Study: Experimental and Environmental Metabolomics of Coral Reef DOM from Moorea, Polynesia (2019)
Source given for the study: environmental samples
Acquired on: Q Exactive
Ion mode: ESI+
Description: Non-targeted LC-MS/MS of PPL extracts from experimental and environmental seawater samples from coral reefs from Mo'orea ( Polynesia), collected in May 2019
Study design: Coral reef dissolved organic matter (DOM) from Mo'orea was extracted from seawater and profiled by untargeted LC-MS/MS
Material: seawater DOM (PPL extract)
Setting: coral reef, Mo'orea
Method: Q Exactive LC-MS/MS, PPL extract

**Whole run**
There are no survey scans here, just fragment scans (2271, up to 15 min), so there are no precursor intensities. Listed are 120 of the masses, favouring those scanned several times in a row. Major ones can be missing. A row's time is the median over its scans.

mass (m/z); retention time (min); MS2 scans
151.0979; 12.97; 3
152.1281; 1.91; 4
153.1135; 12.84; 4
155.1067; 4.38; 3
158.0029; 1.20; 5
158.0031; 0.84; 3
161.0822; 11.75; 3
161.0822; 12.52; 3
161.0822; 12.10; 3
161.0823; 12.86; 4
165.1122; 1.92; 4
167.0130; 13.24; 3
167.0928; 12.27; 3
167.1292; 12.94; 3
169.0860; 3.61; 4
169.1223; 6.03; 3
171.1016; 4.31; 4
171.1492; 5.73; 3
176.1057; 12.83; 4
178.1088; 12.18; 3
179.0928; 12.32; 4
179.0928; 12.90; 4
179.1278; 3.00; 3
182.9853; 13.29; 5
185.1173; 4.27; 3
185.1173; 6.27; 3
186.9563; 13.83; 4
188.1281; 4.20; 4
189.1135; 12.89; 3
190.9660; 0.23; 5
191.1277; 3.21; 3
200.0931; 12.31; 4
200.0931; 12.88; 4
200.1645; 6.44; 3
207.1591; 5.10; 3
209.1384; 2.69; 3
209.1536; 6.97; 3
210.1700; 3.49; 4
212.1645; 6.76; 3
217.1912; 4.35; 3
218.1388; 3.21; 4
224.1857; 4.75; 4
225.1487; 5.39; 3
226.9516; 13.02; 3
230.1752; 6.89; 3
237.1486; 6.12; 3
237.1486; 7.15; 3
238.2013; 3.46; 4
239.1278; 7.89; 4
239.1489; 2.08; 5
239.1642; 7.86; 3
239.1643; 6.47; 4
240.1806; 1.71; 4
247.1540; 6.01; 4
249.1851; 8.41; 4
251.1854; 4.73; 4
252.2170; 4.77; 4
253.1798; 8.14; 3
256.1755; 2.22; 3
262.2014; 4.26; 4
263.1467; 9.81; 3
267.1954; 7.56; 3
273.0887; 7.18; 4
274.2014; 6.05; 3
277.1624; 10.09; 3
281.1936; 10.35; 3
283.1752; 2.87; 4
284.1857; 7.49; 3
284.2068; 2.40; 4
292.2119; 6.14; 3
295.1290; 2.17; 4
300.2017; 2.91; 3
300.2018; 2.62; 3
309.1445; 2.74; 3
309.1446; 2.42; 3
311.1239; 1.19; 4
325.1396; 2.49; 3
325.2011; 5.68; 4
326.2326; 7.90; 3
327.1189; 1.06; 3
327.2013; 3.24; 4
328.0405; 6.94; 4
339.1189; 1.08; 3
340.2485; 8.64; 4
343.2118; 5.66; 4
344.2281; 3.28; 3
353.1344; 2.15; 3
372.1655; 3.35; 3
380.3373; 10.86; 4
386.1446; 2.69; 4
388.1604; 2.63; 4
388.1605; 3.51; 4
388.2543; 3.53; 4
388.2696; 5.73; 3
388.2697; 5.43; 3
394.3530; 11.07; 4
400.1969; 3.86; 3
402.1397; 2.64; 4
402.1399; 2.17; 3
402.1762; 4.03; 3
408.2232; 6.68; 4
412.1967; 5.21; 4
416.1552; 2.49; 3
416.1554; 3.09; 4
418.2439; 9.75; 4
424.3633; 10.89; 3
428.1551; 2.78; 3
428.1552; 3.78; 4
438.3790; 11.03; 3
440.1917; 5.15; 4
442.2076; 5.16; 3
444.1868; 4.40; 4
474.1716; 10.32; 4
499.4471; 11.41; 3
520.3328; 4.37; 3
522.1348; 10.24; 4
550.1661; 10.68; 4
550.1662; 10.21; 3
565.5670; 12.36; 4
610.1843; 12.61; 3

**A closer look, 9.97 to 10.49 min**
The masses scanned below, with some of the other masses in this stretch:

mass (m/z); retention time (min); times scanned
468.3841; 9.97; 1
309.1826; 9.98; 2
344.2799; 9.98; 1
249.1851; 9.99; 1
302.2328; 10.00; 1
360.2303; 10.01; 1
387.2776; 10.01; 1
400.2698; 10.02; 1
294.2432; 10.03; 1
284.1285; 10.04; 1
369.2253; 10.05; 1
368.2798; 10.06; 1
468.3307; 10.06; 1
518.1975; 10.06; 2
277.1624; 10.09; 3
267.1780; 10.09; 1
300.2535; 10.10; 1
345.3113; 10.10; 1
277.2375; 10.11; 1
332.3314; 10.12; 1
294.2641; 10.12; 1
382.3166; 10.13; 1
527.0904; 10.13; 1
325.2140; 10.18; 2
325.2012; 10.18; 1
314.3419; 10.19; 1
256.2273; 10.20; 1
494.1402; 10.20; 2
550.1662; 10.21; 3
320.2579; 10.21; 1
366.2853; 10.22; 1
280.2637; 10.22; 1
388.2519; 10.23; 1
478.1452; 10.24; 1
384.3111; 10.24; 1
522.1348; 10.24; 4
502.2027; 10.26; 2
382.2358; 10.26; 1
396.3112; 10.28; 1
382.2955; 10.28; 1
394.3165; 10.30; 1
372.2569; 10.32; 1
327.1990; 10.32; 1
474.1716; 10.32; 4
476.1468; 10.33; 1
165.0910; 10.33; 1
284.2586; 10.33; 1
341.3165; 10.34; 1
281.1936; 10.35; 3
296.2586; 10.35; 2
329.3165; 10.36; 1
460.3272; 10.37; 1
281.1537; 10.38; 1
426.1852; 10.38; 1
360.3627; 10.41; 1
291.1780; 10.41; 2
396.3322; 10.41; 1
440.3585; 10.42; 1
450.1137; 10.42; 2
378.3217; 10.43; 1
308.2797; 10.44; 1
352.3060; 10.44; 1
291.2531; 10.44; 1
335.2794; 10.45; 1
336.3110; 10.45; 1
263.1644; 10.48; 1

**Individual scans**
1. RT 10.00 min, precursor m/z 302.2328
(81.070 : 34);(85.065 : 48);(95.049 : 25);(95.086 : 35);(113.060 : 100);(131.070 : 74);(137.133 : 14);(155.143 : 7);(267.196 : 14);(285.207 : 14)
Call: The ion is C16H32NO4+.
Assigned peaks:
- m/z 81.070 C6H9+
- m/z 85.065 C5H9O+
- m/z 95.049 C6H7O+
- m/z 95.086 C7H11+
- m/z 113.060 C6H9O2+
- m/z 131.070 C6H11O3+
- m/z 137.133 C10H17+
- m/z 155.143 C10H19O+
- m/z 267.196 C16H27O3+ (H2O + NH3 lost)
- m/z 285.207 C16H29O4+ (NH3 lost)

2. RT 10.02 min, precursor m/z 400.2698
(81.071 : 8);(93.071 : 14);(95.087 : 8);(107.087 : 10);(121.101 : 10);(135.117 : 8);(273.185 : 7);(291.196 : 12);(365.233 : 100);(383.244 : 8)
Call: Likely formula C21H34O6 ([M+NH4]+, ion C21H38NO6+).
Assigned peaks:
- m/z 121.101 C9H13+
- m/z 135.117 C10H15+
- m/z 273.185 C18H25O2+
- m/z 291.196 C18H27O3+
- m/z 365.233 C21H33O5+ (H2O + NH3 lost)
- m/z 383.244 C21H35O6+ (NH3 lost)

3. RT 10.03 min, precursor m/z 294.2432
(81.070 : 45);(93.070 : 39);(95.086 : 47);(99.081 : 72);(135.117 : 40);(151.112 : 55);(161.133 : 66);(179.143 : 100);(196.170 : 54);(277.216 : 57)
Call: The ion is C18H32NO2+.
Assigned peaks:
- m/z 81.070 C6H9+
- m/z 93.070 C7H9+
- m/z 95.086 C7H11+
- m/z 99.081 C6H11O+
- m/z 135.117 C10H15+
- m/z 151.112 C10H15O+
- m/z 161.133 C12H17+
- m/z 179.143 C12H19O+
- m/z 196.170 C12H22NO+ (C6H10O lost)
- m/z 277.216 C18H29O2+ (NH3 lost)

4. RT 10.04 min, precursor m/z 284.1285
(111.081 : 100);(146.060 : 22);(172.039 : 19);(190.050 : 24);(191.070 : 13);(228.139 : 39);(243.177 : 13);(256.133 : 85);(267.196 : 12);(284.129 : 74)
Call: The ion is C17H18NO3+.
Assigned peaks:
- m/z 111.081 C7H11O+
- m/z 146.060 C9H8NO+
- m/z 172.039 C10H6NO2+
- m/z 190.050 C10H8NO3+ (C7H10 lost)
- m/z 191.070 C11H11O3+ (C6H7N lost)
- m/z 228.139 C15H18NO+ (C2O2 lost)
- m/z 256.133 C16H18NO2+ (CO lost)
- m/z 284.129 C17H18NO3+ (precursor)

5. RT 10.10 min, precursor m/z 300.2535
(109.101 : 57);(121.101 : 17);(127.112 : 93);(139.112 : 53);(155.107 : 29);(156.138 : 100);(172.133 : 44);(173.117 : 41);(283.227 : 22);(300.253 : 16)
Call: The ion is C17H34NO3+.
Assigned peaks:
- m/z 109.101 C8H13+
- m/z 121.101 C9H13+
- m/z 127.112 C8H15O+
- m/z 139.112 C9H15O+
- m/z 155.107 C9H15O2+
- m/z 156.138 C9H18NO+
- m/z 172.133 C9H18NO2+
- m/z 173.117 C9H17O3+
- m/z 283.227 C17H31O3+ (NH3 lost)
- m/z 300.253 C17H34NO3+ (precursor)

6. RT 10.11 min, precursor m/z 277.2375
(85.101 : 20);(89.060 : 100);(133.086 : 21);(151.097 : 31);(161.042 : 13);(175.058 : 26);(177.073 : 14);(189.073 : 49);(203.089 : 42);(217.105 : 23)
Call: Likely formula C15H32O4 ([M+H]+, ion C15H33O4+).
Ranked candidates for C15H32O4 [M+H]+:
- 2-[2-(2-nonoxyethoxy)ethoxy]ethanol, CCCCCCCCCOCCOCCOCCO: 0.15
- not listed: 0.85
Assigned peaks:
- m/z 85.101 C6H13+
- m/z 151.097 C6H15O4+

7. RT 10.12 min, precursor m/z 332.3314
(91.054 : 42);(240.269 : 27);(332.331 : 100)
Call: [M]+ of C23H42N: Benzyl-dimethyl-tetradecylammonium, CCCCCCCCCCCCCC[N+](C)(C)Cc1ccccc1, or an isomer much like it. Likely class: Benzene and substituted derivatives.
Assigned peaks:
- m/z 91.054 C7H7+
- m/z 240.269 C16H34N+ (C7H8 lost)
- m/z 332.331 C23H42N+ (precursor)

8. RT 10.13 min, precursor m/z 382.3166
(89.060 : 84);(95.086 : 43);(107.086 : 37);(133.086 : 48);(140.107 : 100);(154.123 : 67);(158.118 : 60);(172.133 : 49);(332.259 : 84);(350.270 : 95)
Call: The ion is C19H44NO6+. Likely class: Organooxygen compounds.
Assigned peaks:
- m/z 89.060 C4H9O2+
- m/z 95.086 C7H11+
- m/z 107.086 C8H11+
- m/z 133.086 C6H13O3+
- m/z 154.123 C9H16NO+
- m/z 158.118 C8H16NO2+
- m/z 172.133 C9H18NO2+

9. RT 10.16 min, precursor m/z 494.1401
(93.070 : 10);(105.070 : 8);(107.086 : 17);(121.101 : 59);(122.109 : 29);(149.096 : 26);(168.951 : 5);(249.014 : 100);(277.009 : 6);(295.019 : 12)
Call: Tentative formulas, best first: C17H30NNaO12P+, score 0.12. By mass alone: 149.096 C10H13O+, 121.101 C9H13+, 107.086 C8H11+, 105.070 C8H9+, 93.070 C7H9+.

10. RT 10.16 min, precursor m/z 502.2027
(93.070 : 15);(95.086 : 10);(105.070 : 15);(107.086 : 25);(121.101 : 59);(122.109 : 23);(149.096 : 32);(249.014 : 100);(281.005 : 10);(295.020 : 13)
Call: By mass alone: 149.096 C10H13O+, 121.101 C9H13+, 107.086 C8H11+, 105.070 C8H9+, 95.086 C7H11+, 93.070 C7H9+.

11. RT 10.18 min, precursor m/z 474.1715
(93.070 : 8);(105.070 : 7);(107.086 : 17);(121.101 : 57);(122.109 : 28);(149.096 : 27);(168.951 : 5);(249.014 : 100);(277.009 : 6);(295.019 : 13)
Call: By mass alone: 149.096 C10H13O+, 121.101 C9H13+, 107.086 C8H11+, 105.070 C8H9+, 93.070 C7H9+.

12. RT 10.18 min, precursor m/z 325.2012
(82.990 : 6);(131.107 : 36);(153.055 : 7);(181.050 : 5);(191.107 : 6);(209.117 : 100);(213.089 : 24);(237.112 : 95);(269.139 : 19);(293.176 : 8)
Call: Likely formula C18H28O5 ([M+H]+, ion C18H29O5+).
Assigned peaks:
- m/z 131.107 C7H15O2+
- m/z 153.055 C8H9O3+
- m/z 181.050 C9H9O4+
- m/z 191.107 C12H15O2+
- m/z 209.117 C12H17O3+
- m/z 237.112 C13H17O4+ (C5H12O lost)
- m/z 269.139 C14H21O5+ (C4H8 lost)
- m/z 293.176 C17H25O4+ (CH4O lost)

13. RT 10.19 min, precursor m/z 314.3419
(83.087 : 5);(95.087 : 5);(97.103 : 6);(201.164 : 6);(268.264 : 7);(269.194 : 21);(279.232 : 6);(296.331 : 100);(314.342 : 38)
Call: Likely formula C20H43NO ([M+H]+, ion C20H44NO+).
Ranked candidates for C20H43NO [M+H]+:
- Paecilaminol, CCC(C)CC(C)CCCCCCCCCCC(O)C(C)N: 0.29
- 3-amino-2-methylnonadecan-4-ol, CCCCCCCCCCCCCCCC(O)C(N)C(C)C: 0.12
- not listed: 0.59
Assigned peaks:
- m/z 296.331 C20H42N+ (H2O lost)
- m/z 314.342 C20H44NO+ (precursor)

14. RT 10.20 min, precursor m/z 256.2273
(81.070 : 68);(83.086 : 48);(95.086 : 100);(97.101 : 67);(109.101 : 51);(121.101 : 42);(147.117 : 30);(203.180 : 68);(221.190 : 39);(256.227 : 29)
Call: The ion is C15H30NO2+.
Assigned peaks:
- m/z 81.070 C6H9+
- m/z 83.086 C6H11+
- m/z 95.086 C7H11+
- m/z 97.101 C7H13+
- m/z 109.101 C8H13+
- m/z 121.101 C9H13+
- m/z 203.180 C15H23+ (2 H2O + NH3 lost)
- m/z 221.190 C15H25O+ (H2O + NH3 lost)
- m/z 256.227 C15H30NO2+ (precursor)

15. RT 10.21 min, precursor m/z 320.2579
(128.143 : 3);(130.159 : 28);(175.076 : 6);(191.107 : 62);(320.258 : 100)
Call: Ion formula probably C20H34NO2+. A better scan would help confirm this.
Assigned peaks:
- m/z 128.143 C8H18N+
- m/z 130.159 C8H20N+
- m/z 175.076 C11H11O2+
- m/z 191.107 C12H15O2+
- m/z 320.258 C20H34NO2+ (precursor)

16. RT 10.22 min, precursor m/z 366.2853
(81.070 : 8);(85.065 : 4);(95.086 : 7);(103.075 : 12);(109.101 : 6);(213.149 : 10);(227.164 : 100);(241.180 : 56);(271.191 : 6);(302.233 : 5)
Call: Ion formula probably C18H40NO6+. A better scan would help confirm this. Some main peaks are unassigned, so the spectrum may be mixed.

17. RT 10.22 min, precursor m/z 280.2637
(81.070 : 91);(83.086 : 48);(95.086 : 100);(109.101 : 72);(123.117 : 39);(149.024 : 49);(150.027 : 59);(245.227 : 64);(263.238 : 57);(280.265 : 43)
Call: Probably FA 18:2 amide, C18H33NO, as [M+H]+.
Assigned peaks:
- m/z 81.070 C6H9+
- m/z 83.086 C6H11+
- m/z 95.086 C7H11+
- m/z 109.101 C8H13+
- m/z 123.117 C9H15+
- m/z 245.227 C18H29+ (H2O + NH3 lost)
- m/z 280.265 C18H34NO+ (precursor)

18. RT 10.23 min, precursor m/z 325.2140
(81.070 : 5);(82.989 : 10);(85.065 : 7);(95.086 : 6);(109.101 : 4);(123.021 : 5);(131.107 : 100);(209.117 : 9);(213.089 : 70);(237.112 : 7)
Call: Ion formula probably C15H34O5P+.
Assigned peaks:
- m/z 81.070 C6H9+
- m/z 82.989 H4O3P+
- m/z 85.065 C5H9O+
- m/z 95.086 C7H11+
- m/z 109.101 C8H13+
- m/z 123.021 C3H8O3P+
- m/z 131.107 C7H15O2+
- m/z 213.089 C7H18O5P+

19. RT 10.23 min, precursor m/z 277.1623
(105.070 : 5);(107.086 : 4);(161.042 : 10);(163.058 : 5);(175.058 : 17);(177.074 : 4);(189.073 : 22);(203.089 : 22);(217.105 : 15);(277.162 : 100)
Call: The ion is C17H25OS+.
Assigned peaks:
- m/z 105.070 C8H9+
- m/z 107.086 C8H11+
- m/z 161.042 C10H9S+
- m/z 163.058 C10H11S+
- m/z 175.058 C11H11S+
- m/z 177.074 C11H13S+
- m/z 189.073 C12H13S+ (C5H12O lost)
- m/z 203.089 C13H15S+ (C4H10O lost)
- m/z 217.105 C14H17S+ (C3H8O lost)
- m/z 277.162 C17H25OS+ (precursor)

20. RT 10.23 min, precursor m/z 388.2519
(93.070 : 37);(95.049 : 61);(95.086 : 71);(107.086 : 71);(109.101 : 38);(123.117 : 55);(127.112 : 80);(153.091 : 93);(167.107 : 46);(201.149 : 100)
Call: Tentative formulas, best first: C20H38NO4S+, score 0.89. The first would be C20H37NO4S as [M+H]+. If C20H38NO4S+: fragments: 201.149 C11H21O3+, 167.107 C10H15O2+, 153.091 C9H13O2+, 127.112 C8H15O+, 123.117 C9H15+, 109.101 C8H13+, 107.086 C8H11+, 95.086 C7H11+, 95.049 C6H7O+, 93.070 C7H9+.

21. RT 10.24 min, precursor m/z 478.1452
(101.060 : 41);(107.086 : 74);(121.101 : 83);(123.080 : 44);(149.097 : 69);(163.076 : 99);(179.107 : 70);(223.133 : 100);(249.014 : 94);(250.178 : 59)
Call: Tentative formulas, best first: C24H29ClNO5S+, score 0.11. By mass alone: 149.097 C10H13O+, 123.080 C8H11O+, 121.101 C9H13+, 107.086 C8H11+, 101.060 C5H9O2+.

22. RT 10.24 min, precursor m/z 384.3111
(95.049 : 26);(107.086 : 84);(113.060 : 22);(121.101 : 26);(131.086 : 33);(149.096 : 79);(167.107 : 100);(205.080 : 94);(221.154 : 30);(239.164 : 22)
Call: Ion formula probably C22H42NO4+.
Assigned peaks:
- m/z 95.049 C6H7O+
- m/z 107.086 C8H11+
- m/z 113.060 C6H9O2+
- m/z 121.101 C9H13+
- m/z 131.086 C10H11+
- m/z 149.096 C10H13O+
- m/z 167.107 C10H15O2+
- m/z 239.164 C14H23O3+

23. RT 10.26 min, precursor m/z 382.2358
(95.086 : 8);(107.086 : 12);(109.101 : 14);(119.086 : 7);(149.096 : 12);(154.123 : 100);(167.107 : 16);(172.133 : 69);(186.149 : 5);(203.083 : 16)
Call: By mass alone: 172.133 C9H18NO2+, 167.107 C10H15O2+, 154.123 C9H16NO+, 149.096 C10H13O+, 119.086 C9H11+, 109.101 C8H13+, 107.086 C8H11+, 95.086 C7H11+.

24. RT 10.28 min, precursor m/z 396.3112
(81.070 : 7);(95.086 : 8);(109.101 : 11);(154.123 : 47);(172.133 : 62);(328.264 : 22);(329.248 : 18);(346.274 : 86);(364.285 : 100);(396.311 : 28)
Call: The ion is C23H42NO4+.
Assigned peaks:
- m/z 81.070 C6H9+
- m/z 95.086 C7H11+
- m/z 109.101 C8H13+
- m/z 154.123 C9H16NO+
- m/z 172.133 C9H18NO2+
- m/z 328.264 C22H34NO+
- m/z 329.248 C22H33O2+
- m/z 346.274 C22H36NO2+
- m/z 364.285 C22H38NO3+ (CH4O lost)
- m/z 396.311 C23H42NO4+ (precursor)

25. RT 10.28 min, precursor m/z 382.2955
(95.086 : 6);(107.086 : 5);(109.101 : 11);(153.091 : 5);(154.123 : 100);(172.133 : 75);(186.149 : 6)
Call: The ion is C22H40NO4+.
Assigned peaks:
- m/z 95.086 C7H11+
- m/z 107.086 C8H11+
- m/z 109.101 C8H13+
- m/z 153.091 C9H13O2+
- m/z 154.123 C9H16NO+
- m/z 172.133 C9H18NO2+
- m/z 186.149 C10H20NO2+

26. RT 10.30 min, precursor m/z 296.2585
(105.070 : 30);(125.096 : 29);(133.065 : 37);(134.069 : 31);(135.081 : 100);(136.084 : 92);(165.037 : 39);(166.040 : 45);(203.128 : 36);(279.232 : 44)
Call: Ion formula probably C18H34NO2+.
Assigned peaks:
- m/z 105.070 C8H9+
- m/z 125.096 C8H13O+
- m/z 133.065 C9H9O+
- m/z 135.081 C9H11O+
- m/z 279.232 C18H31O2+ (NH3 lost)

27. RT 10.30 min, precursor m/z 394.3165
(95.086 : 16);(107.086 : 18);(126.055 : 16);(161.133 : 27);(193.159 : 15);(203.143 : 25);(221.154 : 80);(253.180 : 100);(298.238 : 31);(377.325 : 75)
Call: Ion formula probably C20H44NO6+. Another ion of the same compound would help confirm this.
Assigned peaks:
- m/z 95.086 C7H11+
- m/z 107.086 C8H11+
- m/z 126.055 C6H8NO2+
- m/z 161.133 C12H17+
- m/z 193.159 C13H21O+
- m/z 203.143 C14H19O+
- m/z 298.238 C17H32NO3+

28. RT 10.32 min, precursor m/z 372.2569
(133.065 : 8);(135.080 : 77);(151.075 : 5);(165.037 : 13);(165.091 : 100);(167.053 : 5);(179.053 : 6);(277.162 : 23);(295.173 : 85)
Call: Ion formula probably C20H38NO3S+.
Assigned peaks:
- m/z 133.065 C9H9O+
- m/z 135.080 C9H11O+
- m/z 151.075 C9H11O2+
- m/z 165.037 C9H9OS+
- m/z 165.091 C10H13O2+
- m/z 167.053 C9H11OS+
- m/z 179.053 C10H11OS+
- m/z 277.162 C17H25OS+
- m/z 295.173 C17H27O2S+

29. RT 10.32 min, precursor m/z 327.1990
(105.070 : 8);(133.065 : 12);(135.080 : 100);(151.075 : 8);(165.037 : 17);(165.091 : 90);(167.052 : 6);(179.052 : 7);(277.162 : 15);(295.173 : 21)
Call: The ion is C18H31O3S+.
Assigned peaks:
- m/z 105.070 C8H9+
- m/z 133.065 C9H9O+
- m/z 135.080 C9H11O+
- m/z 151.075 C9H11O2+
- m/z 165.037 C9H9OS+
- m/z 165.091 C10H13O2+
- m/z 167.052 C9H11OS+
- m/z 179.052 C10H11OS+
- m/z 277.162 C17H25OS+
- m/z 295.173 C17H27O2S+ (CH4O lost)

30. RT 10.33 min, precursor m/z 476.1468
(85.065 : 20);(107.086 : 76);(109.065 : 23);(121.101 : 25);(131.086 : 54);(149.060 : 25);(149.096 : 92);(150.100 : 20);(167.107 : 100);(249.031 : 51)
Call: By mass alone: 167.107 C10H15O2+, 149.096 C10H13O+, 131.086 C10H11+, 121.101 C9H13+, 109.065 C7H9O+, 107.086 C8H11+, 85.065 C5H9O+.

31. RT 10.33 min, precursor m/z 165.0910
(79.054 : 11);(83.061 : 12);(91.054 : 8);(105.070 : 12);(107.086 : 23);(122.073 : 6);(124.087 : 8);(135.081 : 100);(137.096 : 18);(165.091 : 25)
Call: The ion is C10H13O2+.
Assigned peaks:
- m/z 79.054 C6H7+ (C4H6O2 lost)
- m/z 91.054 C7H7+ (C3H6O2 lost)
- m/z 105.070 C8H9+ (C2H4O2 lost)
- m/z 107.086 C8H11+ (C2H2O2 lost)
- m/z 135.081 C9H11O+ (CH2O lost)
- m/z 137.096 C9H13O+ (CO lost)
- m/z 165.091 C10H13O2+ (precursor)

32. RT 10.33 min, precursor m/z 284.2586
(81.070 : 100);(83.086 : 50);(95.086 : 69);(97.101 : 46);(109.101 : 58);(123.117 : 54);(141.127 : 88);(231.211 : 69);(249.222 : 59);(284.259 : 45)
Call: The ion is C17H34NO2+.
Assigned peaks:
- m/z 81.070 C6H9+
- m/z 83.086 C6H11+
- m/z 95.086 C7H11+
- m/z 97.101 C7H13+
- m/z 109.101 C8H13+
- m/z 123.117 C9H15+
- m/z 141.127 C9H17O+
- m/z 231.211 C17H27+ (2 H2O + NH3 lost)
- m/z 249.222 C17H29O+ (H2O + NH3 lost)
- m/z 284.259 C17H34NO2+ (precursor)

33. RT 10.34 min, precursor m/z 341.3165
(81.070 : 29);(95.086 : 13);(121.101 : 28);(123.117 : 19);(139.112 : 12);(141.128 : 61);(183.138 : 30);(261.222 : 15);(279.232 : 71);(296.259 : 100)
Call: Ion formula probably C20H41N2O2+. Another ion of the same compound would help confirm this.
Assigned peaks:
- m/z 81.070 C6H9+
- m/z 95.086 C7H11+
- m/z 121.101 C9H13+
- m/z 123.117 C9H15+
- m/z 139.112 C9H15O+
- m/z 141.128 C9H17O+
- m/z 183.138 C11H19O2+
- m/z 296.259 C18H34NO2+ (C2H7N lost)

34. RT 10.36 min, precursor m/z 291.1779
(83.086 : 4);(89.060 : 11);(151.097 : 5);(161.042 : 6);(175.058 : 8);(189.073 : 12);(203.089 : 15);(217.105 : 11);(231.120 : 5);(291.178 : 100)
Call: Ion formula probably C18H27OS+.
Assigned peaks:
- m/z 83.086 C6H11+
- m/z 161.042 C10H9S+
- m/z 175.058 C11H11S+
- m/z 189.073 C12H13S+
- m/z 203.089 C13H15S+ (C5H12O lost)
- m/z 217.105 C14H17S+ (C4H10O lost)
- m/z 231.120 C15H19S+ (C3H8O lost)
- m/z 291.178 C18H27OS+ (precursor)

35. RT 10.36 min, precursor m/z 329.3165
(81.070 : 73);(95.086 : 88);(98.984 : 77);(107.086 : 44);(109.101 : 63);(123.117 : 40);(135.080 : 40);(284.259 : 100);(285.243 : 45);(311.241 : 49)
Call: Ion formula probably C19H41N2O2+. This spectrum alone may not be enough to confirm it.
Assigned peaks:
- m/z 81.070 C6H9+
- m/z 95.086 C7H11+
- m/z 107.086 C8H11+
- m/z 109.101 C8H13+
- m/z 123.117 C9H15+
- m/z 135.080 C9H11O+
- m/z 284.259 C17H34NO2+ (C2H7N lost)

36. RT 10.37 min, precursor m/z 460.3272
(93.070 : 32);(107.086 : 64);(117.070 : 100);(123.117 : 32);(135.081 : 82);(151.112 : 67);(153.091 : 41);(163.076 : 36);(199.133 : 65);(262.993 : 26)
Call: Likely formula C24H42O7 ([M+NH4]+, ion C24H46NO7+).
Assigned peaks:
- m/z 93.070 C7H9+
- m/z 107.086 C8H11+
- m/z 117.070 C9H9+
- m/z 123.117 C9H15+
- m/z 135.081 C9H11O+
- m/z 151.112 C10H15O+
- m/z 153.091 C9H13O2+
- m/z 163.076 C10H11O2+
- m/z 199.133 C11H19O3+

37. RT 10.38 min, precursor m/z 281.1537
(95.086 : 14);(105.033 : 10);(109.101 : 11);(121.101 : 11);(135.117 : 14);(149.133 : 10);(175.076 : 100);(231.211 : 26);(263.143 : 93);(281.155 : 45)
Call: The ion is C19H21O2+.
Assigned peaks:
- m/z 95.086 C7H11+
- m/z 105.033 C7H5O+
- m/z 109.101 C8H13+
- m/z 121.101 C9H13+
- m/z 135.117 C10H15+
- m/z 149.133 C11H17+
- m/z 175.076 C11H11O2+
- m/z 263.143 C19H19O+ (H2O lost)
- m/z 281.155 C19H21O2+ (precursor)

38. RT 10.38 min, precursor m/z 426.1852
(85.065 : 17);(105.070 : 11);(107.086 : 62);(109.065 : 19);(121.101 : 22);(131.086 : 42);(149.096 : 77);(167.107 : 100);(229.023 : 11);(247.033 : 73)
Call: Likely formula C18H33BrO5 ([M+NH4]+, ion C18H37BrNO5+).
Assigned peaks:
- m/z 85.065 C5H9O+
- m/z 105.070 C8H9+
- m/z 107.086 C8H11+
- m/z 109.065 C7H9O+
- m/z 121.101 C9H13+
- m/z 131.086 C10H11+
- m/z 149.096 C10H13O+
- m/z 167.107 C10H15O2+
- m/z 229.023 C10H14BrO+

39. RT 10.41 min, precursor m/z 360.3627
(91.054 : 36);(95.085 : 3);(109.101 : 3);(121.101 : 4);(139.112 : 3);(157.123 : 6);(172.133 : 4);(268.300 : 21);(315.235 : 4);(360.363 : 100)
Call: The ion is C25H46N+. Likely class: Benzene and substituted derivatives.
Assigned peaks:
- m/z 91.054 C7H7+
- m/z 95.085 C7H11+
- m/z 109.101 C8H13+
- m/z 121.101 C9H13+
- m/z 268.300 C18H38N+ (C7H8 lost)
- m/z 360.363 C25H46N+ (precursor)

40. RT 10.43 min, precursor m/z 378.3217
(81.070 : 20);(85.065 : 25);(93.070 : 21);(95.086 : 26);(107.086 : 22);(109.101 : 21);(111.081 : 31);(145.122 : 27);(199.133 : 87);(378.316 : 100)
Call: Tentative formulas, best first: C20H44NO5+, score 0.79. If C20H44NO5+: fragment formulas: 199.133 C11H19O3+, 145.122 C8H17O2+, 111.081 C7H11O+, 109.101 C8H13+, 107.086 C8H11+, 95.086 C7H11+, 93.070 C7H9+, 85.065 C5H9O+, 81.070 C6H9+.

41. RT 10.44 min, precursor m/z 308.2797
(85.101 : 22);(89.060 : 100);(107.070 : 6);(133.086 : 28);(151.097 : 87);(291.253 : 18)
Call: Tentatively 2-[2-(2-decoxyethoxy)ethoxy]ethanol, CCCCCCCCCCOCCOCCOCCO or a related isomer (C16H34O4, [M+NH4]+). Likely class: Organooxygen compounds.
Assigned peaks:
- m/z 85.101 C6H13+
- m/z 107.070 C4H11O3+
- m/z 151.097 C6H15O4+
- m/z 291.253 C16H35O4+ (NH3 lost)

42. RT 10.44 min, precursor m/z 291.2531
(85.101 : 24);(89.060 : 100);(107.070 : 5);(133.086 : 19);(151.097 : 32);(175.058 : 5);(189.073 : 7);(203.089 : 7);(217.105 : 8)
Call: Elutes with scan 41, and together they fit one molecule, C16H34O4, as [M+NH4]+ there and [M+H]+ here. Tentatively 2-[2-(2-decoxyethoxy)ethoxy]ethanol, CCCCCCCCCCOCCOCCOCCO or a related isomer (C16H34O4, [M+H]+). Likely class: Organooxygen compounds.
Assigned peaks:
- m/z 85.101 C6H13+
- m/z 107.070 C4H11O3+
- m/z 151.097 C6H15O4+

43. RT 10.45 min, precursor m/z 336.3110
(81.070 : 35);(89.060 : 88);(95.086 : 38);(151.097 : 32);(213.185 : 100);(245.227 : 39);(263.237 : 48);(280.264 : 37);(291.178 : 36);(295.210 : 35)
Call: Likely formula C18H38O4 ([M+NH4]+, ion C18H42NO4+).
Assigned peaks:
- m/z 81.070 C6H9+
- m/z 95.086 C7H11+
- m/z 151.097 C6H15O4+

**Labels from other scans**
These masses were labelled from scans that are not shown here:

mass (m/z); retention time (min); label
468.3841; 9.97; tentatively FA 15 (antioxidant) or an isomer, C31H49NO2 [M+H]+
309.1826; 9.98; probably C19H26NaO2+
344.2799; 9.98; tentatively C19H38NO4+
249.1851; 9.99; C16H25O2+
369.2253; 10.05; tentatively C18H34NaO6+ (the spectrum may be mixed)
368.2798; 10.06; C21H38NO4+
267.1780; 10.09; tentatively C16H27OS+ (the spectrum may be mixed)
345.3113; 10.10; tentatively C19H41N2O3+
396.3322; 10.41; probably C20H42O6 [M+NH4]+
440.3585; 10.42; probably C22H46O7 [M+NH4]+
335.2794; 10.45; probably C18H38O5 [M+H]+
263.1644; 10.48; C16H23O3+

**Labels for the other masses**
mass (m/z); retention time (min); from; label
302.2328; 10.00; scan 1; C16H32NO4+
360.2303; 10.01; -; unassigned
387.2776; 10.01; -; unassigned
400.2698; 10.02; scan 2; probably C21H34O6 [M+NH4]+
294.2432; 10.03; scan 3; C18H32NO2+
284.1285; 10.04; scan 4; C17H18NO3+
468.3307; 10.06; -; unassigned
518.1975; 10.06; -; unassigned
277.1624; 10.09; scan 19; C17H25OS+
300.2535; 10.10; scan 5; C17H34NO3+
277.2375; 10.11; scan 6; probably C15H32O4 [M+H]+
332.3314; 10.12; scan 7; Benzyl-dimethyl-tetradecylammonium or an isomer, C23H42N [M]+, usually a lab contaminant
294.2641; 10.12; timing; probably [M+NH4]+ of the molecule that gives 277.2375 (C15H32O4)
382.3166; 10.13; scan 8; C19H44NO6+
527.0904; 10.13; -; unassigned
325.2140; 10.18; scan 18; tentatively C15H34O5P+
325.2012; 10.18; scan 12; probably C18H28O5 [M+H]+
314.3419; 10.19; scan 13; probably C20H43NO [M+H]+
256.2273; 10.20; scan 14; C15H30NO2+
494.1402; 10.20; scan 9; unassigned
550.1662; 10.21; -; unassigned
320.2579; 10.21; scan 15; tentatively C20H34NO2+
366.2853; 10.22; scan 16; tentatively C18H40NO6+ (the spectrum may be mixed)
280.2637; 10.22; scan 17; likely FA 18:2 amide, C18H33NO [M+H]+
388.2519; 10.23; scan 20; unassigned
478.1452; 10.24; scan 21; unassigned
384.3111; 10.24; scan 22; tentatively C22H42NO4+
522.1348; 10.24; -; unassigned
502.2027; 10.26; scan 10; unassigned
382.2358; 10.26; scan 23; unassigned
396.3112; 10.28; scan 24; C23H42NO4+
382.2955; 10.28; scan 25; C22H40NO4+
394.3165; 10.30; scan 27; tentatively C20H44NO6+
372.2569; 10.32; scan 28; tentatively C20H38NO3S+
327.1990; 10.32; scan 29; C18H31O3S+
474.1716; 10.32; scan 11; unassigned
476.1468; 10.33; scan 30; unassigned
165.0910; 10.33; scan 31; C10H13O2+
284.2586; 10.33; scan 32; C17H34NO2+
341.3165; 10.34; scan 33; tentatively C20H41N2O2+
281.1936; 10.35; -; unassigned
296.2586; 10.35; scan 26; tentatively C18H34NO2+
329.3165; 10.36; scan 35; tentatively C19H41N2O2+
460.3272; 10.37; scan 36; probably C24H42O7 [M+NH4]+
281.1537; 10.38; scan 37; C19H21O2+
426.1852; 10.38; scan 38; probably C18H33BrO5 [M+NH4]+
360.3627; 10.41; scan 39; C25H46N+
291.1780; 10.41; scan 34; tentatively C18H27OS+
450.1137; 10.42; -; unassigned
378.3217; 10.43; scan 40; unassigned
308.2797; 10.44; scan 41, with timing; probably [M+NH4]+ of the molecule that gives 291.2531 (tentatively 2-[2-(2-decoxyethoxy)ethoxy]ethanol or an isomer), usually a lab contaminant
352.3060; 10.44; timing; probably [M+NH4]+ of the molecule that gives 335.2794 (C18H38O5)
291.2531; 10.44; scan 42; tentatively 2-[2-(2-decoxyethoxy)ethoxy]ethanol or an isomer, C16H34O4 [M+H]+, usually a lab contaminant
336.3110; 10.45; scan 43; probably C18H38O4 [M+NH4]+, in a PEG-type series, so probably a contaminant

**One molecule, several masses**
- At 10.11 min, 2 masses probably come from one molecule, C15H32O4: 277.2375 [M+H]+ and 294.2641 [M+NH4]+.
- At 10.44 min, 2 masses probably come from one molecule, tentatively 2-[2-(2-decoxyethoxy)ethoxy]ethanol or an isomer (C16H34O4), usually a lab contaminant: 291.2531 [M+H]+ and 308.2797 [M+NH4]+.
- At 10.45 min, 2 masses probably come from one molecule, C18H38O5: 335.2794 [M+H]+ and 352.3060 [M+NH4]+.